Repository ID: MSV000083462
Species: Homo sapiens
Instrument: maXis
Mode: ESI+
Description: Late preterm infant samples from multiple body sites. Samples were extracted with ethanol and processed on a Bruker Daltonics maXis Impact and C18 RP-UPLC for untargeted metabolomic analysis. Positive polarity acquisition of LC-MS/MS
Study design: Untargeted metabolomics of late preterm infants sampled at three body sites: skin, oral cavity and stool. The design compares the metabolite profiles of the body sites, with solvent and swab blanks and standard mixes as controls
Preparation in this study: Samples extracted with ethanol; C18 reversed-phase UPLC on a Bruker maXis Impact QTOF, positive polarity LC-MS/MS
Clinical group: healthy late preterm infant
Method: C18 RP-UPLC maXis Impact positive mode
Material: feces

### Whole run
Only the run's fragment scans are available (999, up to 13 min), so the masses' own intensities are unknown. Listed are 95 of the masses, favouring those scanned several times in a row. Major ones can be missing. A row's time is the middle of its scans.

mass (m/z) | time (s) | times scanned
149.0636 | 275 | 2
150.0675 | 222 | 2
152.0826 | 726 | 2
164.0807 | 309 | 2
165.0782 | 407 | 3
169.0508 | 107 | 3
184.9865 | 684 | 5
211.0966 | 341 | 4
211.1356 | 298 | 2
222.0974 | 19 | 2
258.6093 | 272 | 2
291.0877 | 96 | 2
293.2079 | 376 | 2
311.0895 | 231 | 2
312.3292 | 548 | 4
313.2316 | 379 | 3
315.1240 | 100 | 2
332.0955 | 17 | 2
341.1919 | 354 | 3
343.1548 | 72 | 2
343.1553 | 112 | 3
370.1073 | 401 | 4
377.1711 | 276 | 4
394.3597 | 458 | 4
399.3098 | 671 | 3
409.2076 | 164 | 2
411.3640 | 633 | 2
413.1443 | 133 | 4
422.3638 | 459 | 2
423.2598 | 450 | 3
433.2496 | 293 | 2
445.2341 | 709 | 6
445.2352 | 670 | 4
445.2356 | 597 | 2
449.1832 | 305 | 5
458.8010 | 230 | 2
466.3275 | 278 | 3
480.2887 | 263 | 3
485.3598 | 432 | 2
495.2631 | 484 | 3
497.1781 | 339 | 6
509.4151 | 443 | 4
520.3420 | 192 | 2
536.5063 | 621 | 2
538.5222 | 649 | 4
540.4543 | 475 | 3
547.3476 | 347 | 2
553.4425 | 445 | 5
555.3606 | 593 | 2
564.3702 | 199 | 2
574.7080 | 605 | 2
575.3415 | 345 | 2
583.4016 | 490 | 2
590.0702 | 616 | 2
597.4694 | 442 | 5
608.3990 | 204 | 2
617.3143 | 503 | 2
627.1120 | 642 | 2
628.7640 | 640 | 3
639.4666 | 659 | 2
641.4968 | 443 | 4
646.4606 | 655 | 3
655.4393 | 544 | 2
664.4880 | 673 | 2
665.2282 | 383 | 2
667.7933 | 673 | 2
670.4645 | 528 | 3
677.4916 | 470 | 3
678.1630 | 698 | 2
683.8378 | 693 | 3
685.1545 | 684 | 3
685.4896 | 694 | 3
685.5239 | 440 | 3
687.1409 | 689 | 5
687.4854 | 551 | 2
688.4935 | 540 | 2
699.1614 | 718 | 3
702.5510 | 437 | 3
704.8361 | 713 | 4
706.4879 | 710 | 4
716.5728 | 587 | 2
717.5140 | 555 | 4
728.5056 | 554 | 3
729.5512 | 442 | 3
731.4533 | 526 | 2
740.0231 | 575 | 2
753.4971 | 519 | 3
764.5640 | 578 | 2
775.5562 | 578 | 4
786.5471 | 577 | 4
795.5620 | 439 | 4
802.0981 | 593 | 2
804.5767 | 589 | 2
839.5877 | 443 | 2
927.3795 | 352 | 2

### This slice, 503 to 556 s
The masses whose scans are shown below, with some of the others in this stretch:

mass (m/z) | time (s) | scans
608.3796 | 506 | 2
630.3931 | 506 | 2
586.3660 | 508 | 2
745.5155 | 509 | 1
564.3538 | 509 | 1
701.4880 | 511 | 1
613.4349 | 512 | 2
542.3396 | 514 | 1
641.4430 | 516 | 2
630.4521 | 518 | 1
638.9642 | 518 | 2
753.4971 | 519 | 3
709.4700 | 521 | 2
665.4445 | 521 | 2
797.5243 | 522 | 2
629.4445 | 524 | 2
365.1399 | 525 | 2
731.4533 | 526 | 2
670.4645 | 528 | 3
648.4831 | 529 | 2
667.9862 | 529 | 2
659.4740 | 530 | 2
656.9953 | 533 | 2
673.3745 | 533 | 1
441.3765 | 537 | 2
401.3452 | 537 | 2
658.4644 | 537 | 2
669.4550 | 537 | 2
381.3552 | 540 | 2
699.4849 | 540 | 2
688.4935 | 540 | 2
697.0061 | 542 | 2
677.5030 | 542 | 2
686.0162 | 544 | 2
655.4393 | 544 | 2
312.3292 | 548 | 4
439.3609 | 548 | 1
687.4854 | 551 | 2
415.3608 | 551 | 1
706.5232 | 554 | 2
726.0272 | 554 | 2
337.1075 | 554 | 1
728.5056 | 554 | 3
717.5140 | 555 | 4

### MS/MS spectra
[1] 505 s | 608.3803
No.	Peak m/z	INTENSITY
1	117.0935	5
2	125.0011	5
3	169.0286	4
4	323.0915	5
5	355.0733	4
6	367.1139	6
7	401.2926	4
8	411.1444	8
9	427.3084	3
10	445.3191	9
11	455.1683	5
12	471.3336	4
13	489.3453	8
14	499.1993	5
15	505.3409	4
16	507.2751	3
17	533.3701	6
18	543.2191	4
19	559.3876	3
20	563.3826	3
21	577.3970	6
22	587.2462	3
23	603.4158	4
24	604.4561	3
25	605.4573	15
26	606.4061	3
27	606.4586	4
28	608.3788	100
By mass alone: 117.0935 C6H13O2+. Formula: undetermined. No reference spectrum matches.

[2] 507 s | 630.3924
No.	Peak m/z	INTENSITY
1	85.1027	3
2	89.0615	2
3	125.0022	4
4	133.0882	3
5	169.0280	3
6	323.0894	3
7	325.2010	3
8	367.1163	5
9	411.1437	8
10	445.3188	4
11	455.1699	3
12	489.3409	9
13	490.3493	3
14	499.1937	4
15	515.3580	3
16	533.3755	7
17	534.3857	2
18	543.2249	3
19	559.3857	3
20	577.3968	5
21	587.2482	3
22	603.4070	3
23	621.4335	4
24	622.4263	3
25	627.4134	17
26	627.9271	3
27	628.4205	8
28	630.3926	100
By mass alone: 89.0615 C4H9O2+, 85.1027 C6H13+. Formula: undetermined. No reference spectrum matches.

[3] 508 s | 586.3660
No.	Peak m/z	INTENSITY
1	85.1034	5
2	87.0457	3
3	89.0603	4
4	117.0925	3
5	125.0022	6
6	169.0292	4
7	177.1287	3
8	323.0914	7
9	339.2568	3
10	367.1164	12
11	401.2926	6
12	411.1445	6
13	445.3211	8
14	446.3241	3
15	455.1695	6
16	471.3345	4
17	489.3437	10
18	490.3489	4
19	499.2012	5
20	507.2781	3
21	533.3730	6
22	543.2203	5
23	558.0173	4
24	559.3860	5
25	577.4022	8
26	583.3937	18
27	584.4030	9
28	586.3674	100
By mass alone: 89.0603 C4H9O2+, 87.0457 C4H7O2+, 85.1034 C6H13+. Often a marker: 89.0603 (polyethylene glycol unit); isomers are possible. Formula: undetermined. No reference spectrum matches.

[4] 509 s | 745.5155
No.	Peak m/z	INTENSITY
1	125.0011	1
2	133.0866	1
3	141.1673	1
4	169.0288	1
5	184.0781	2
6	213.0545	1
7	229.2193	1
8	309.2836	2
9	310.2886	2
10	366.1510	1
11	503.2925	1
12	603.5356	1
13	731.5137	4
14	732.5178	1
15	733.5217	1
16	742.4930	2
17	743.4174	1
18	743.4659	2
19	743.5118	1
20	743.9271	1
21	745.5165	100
The ion is C38H74NaO12+. This ion alone may not settle the call.

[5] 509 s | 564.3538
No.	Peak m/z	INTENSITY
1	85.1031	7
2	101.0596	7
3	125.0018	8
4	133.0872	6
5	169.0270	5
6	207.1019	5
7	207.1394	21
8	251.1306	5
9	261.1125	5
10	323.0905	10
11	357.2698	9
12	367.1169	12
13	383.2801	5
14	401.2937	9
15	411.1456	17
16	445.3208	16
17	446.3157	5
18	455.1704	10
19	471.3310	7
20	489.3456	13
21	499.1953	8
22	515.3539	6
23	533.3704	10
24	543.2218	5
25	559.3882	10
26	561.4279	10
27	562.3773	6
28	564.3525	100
By mass alone: 85.1031 C6H13+. Formula: undetermined. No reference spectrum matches.

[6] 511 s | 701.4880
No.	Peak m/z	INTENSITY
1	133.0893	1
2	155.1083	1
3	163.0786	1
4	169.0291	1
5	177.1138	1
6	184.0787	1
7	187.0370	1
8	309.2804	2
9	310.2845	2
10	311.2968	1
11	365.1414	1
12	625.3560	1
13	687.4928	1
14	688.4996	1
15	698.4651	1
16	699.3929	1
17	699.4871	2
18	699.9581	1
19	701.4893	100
Tentative composition C36H70NaO11+. A better scan would help confirm this.

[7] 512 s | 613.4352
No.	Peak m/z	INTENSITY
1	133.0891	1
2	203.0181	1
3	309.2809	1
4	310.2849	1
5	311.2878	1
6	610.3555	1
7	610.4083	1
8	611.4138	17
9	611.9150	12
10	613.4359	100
Tentative composition C32H62NaO9+. This ion alone may not settle the call.

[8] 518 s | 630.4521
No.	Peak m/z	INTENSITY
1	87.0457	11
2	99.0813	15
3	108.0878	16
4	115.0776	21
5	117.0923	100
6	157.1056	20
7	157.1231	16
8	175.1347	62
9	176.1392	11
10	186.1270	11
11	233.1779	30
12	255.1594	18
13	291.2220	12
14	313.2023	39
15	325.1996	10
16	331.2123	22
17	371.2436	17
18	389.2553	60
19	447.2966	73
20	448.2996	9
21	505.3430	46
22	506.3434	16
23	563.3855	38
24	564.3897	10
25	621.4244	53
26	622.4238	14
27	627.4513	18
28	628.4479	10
By mass alone: 115.0776 C6H11O2+, 87.0457 C4H7O2+. Formula: undetermined. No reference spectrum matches.

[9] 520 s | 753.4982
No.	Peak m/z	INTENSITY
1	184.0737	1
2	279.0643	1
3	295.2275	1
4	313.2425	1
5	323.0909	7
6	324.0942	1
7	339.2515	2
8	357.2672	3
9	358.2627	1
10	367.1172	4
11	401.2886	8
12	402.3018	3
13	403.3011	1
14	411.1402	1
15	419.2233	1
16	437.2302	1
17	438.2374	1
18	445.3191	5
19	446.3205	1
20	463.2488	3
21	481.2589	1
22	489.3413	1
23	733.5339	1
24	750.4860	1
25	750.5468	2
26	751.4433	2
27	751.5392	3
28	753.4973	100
Ranked ion formulas (unconfirmed): C45H69O9+, score 0.11. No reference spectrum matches.

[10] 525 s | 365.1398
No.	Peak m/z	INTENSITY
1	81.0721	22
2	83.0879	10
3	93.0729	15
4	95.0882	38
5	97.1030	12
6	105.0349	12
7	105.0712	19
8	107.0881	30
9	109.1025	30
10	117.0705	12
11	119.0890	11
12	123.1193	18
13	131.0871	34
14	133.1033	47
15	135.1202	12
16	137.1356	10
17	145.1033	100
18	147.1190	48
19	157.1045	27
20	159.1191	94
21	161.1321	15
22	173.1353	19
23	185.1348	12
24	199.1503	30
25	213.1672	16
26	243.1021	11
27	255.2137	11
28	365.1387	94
Tentative composition C22H21O5+. Estimated probability 0.64.
Peaks:
  365.1387 C22H21O5+ precursor
  243.1021 C15H15O3+
  185.1348 C14H17+
  159.1191 C12H15+
  147.1190 C11H15+
  145.1033 C11H13+
  133.1033 C10H13+
  131.0871 C10H11+
  117.0705 C9H9+
  109.1025 C8H13+
  107.0881 C8H11+
  105.0712 C8H9+
  105.0349 C7H5O+
  97.1030 C7H13+
  83.0879 C6H11+
  81.0721 C6H9+

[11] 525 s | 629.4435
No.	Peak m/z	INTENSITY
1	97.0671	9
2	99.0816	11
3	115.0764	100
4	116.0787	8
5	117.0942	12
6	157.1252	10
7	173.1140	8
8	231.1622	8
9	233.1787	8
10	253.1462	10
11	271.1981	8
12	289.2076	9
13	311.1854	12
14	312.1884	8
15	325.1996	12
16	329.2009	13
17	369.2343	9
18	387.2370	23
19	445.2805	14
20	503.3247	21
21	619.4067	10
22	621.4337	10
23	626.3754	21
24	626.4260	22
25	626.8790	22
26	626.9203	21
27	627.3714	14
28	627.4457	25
By mass alone: 157.1252 C9H17O2+, 97.0671 C6H9O+. Formula: undetermined. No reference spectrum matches.

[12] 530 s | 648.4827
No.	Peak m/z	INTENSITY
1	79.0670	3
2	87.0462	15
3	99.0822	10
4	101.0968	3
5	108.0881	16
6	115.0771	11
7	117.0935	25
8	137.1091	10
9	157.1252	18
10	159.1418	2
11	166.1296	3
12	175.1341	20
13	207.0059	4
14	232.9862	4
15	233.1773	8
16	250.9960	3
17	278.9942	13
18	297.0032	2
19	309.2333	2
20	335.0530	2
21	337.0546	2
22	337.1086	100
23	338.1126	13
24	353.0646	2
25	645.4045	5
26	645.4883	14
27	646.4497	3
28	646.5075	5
By mass alone: 137.1091 C8H13N2+, 117.0935 C6H13O2+, 87.0462 C4H7O2+. Formula: undetermined. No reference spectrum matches.

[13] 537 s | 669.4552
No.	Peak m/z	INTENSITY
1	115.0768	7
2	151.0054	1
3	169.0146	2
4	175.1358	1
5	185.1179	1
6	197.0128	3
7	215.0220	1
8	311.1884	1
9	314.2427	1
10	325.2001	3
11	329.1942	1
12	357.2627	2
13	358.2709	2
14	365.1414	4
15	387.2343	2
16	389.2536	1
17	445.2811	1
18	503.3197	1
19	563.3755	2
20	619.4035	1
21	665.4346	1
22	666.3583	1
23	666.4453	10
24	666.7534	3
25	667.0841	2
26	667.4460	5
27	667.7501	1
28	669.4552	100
Tentative composition C35H67NaO8P+. This ion alone may not settle the call.

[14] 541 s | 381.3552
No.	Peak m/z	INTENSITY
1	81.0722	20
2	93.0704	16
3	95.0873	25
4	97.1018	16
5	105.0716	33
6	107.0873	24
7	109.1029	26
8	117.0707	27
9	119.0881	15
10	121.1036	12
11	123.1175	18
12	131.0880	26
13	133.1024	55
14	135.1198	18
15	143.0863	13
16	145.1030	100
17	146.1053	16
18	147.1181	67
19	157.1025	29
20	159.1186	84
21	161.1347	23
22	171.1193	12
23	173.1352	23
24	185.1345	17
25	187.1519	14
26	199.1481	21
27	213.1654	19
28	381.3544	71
C28H45+; most likely C28H48O2 as [M+H-2H2O]+. No structure assigned. Estimated probability 0.72.
Peaks:
  381.3544 C28H45+ precursor
  213.1654 C16H21+
  199.1481 C15H19+
  185.1345 C14H17+
  173.1352 C13H17+
  171.1193 C13H15+
  161.1347 C12H17+
  159.1186 C12H15+
  157.1025 C12H13+
  147.1181 C11H15+
  145.1030 C11H13+
  143.0863 C11H11+
  133.1024 C10H13+
  131.0880 C10H11+
  123.1175 C9H15+
  121.1036 C9H13+
  119.0881 C9H11+
  117.0707 C9H9+
  109.1029 C8H13+
  107.0873 C8H11+
  105.0716 C8H9+
  97.1018 C7H13+
  95.0873 C7H11+
  93.0704 C7H9+
  81.0722 C6H9+

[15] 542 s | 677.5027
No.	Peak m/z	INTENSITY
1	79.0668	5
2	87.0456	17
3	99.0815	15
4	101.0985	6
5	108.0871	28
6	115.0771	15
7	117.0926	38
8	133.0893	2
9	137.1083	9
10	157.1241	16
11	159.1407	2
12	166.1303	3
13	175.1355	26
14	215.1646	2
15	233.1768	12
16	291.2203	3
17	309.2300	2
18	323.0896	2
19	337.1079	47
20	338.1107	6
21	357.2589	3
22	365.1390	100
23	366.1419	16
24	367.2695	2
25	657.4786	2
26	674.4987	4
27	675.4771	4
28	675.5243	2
Tentative composition C37H70N2NaO7+. A better scan would help confirm this.

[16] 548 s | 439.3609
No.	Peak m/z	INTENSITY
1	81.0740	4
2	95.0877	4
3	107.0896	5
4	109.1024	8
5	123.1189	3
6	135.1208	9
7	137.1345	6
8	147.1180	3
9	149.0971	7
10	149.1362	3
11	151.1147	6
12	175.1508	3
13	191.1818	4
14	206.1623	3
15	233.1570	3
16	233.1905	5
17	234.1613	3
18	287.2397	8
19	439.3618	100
Tentative composition C30H47O2+. Estimated probability 0.73.
Peaks:
  439.3618 C30H47O2+ precursor
  287.2397 C20H31O+
  233.1905 C16H25O+
  233.1570 C15H21O2+
  191.1818 C14H23+
  175.1508 C13H19+
  149.0971 C10H13O+
  147.1180 C11H15+
  137.1345 C10H17+
  123.1189 C9H15+
  109.1024 C8H13+
  95.0877 C7H11+
Structure candidates for C30H46O2 [M+H]+, most likely first:
  Olean-12-ene-3,11-dione, CC1(C)CCC2(C)CCC3(C)C(=CC(=O)C4C5(C)CCC(=O)C(C)(C)C5CCC43C)C2C1 0.16
  CC1CCC2(C)CCC3(C)C(=CC(=O)C4C5(C)CCC(=O)C(C)(C)C5CCC43C)C2C1C 0.03
  other 0.81

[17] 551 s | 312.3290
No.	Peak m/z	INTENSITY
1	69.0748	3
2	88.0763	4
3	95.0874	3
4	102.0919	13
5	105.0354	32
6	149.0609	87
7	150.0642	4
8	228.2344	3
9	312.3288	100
The ion is C20H42NO+. A better scan would help confirm this.

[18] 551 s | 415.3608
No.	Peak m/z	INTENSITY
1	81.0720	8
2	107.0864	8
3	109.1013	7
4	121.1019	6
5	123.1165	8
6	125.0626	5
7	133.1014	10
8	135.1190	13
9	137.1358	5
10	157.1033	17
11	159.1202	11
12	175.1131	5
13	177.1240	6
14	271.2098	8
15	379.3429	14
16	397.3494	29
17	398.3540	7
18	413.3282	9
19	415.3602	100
C28H47O2+; most likely C28H46O2 as [M+H]+. No structure assigned. Estimated probability 0.78.
Peaks:
  415.3602 C28H47O2+ precursor
  397.3494 C28H45O+ (H2O lost)
  271.2098 C19H27O+
  175.1131 C12H15O+
  157.1033 C12H13+
  135.1190 C10H15+
  133.1014 C10H13+
  123.1165 C9H15+
  121.1019 C9H13+
  109.1013 C8H13+
  107.0864 C8H11+
  81.0720 C6H9+
Structure candidates for C28H46O2 [M+H]+, most likely first:
  C=C1C(=CC=C2CCCC3(C)C2CCC3C(C)CCC(C)C(C)C)CC(O)CC1O 0.16
  CC(C)C(C)CCC(C)C1CCC2C3C(C=O)=C4CC(O)CCC4(C)C3CCC12C 0.11
  CC(C)CCCC(C)C1CCC2C3=CC=C4CC(O)C(C)C(O)C4(C)C3CCC21C 0.04
  CC(CCCC(C)(C)C)C1CCC2C3C(=O)C=C4CC(O)CCC4(C)C3CCC12C 0.04
  other 0.65

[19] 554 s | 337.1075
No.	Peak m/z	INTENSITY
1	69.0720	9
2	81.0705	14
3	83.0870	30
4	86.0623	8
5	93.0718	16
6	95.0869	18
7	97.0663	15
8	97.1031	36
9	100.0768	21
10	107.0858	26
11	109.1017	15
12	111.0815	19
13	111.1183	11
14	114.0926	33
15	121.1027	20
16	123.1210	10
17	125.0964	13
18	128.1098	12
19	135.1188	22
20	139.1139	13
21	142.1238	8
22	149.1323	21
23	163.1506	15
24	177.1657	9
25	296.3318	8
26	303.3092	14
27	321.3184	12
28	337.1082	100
Tentative composition C18H18NaO5+. A better scan would help confirm this.

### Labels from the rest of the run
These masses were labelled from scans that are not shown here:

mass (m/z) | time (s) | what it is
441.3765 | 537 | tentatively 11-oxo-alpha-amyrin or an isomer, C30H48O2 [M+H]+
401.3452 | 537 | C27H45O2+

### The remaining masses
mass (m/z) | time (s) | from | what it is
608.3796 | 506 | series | likely an ethoxylated polymer, one of a series 44.026 Da apart in neutral mass
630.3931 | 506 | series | likely an ethoxylated polymer, one of a series 44.026 Da apart in neutral mass
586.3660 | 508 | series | likely an ethoxylated polymer, one of a series 44.026 Da apart in neutral mass
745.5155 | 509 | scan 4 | probably C38H74NaO12+
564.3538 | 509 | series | likely an ethoxylated polymer, one of a series 44.026 Da apart in neutral mass
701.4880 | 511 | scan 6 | tentatively C36H70NaO11+
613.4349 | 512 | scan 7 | tentatively C32H62NaO9+
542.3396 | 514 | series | likely an ethoxylated polymer, one of a series 44.026 Da apart in neutral mass
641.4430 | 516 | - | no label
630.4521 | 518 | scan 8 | no label
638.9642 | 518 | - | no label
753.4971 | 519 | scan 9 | no label
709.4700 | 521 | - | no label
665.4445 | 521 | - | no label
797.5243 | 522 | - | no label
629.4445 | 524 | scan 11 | no label
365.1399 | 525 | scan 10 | tentatively C22H21O5+
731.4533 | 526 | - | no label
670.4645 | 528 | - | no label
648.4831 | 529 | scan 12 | no label
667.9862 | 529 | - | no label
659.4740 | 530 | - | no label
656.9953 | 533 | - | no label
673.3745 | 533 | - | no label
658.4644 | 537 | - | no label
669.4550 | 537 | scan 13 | tentatively C35H67NaO8P+
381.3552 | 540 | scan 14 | probably C28H48O2 [M+H-2H2O]+
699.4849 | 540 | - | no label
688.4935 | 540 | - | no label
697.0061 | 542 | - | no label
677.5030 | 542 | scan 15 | tentatively C37H70N2NaO7+
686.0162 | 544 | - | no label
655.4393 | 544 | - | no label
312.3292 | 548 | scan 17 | probably C20H42NO+
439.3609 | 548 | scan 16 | tentatively C30H47O2+
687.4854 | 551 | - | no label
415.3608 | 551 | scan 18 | probably C28H46O2 [M+H]+
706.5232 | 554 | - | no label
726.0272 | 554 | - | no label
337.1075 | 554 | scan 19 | tentatively C18H18NaO5+
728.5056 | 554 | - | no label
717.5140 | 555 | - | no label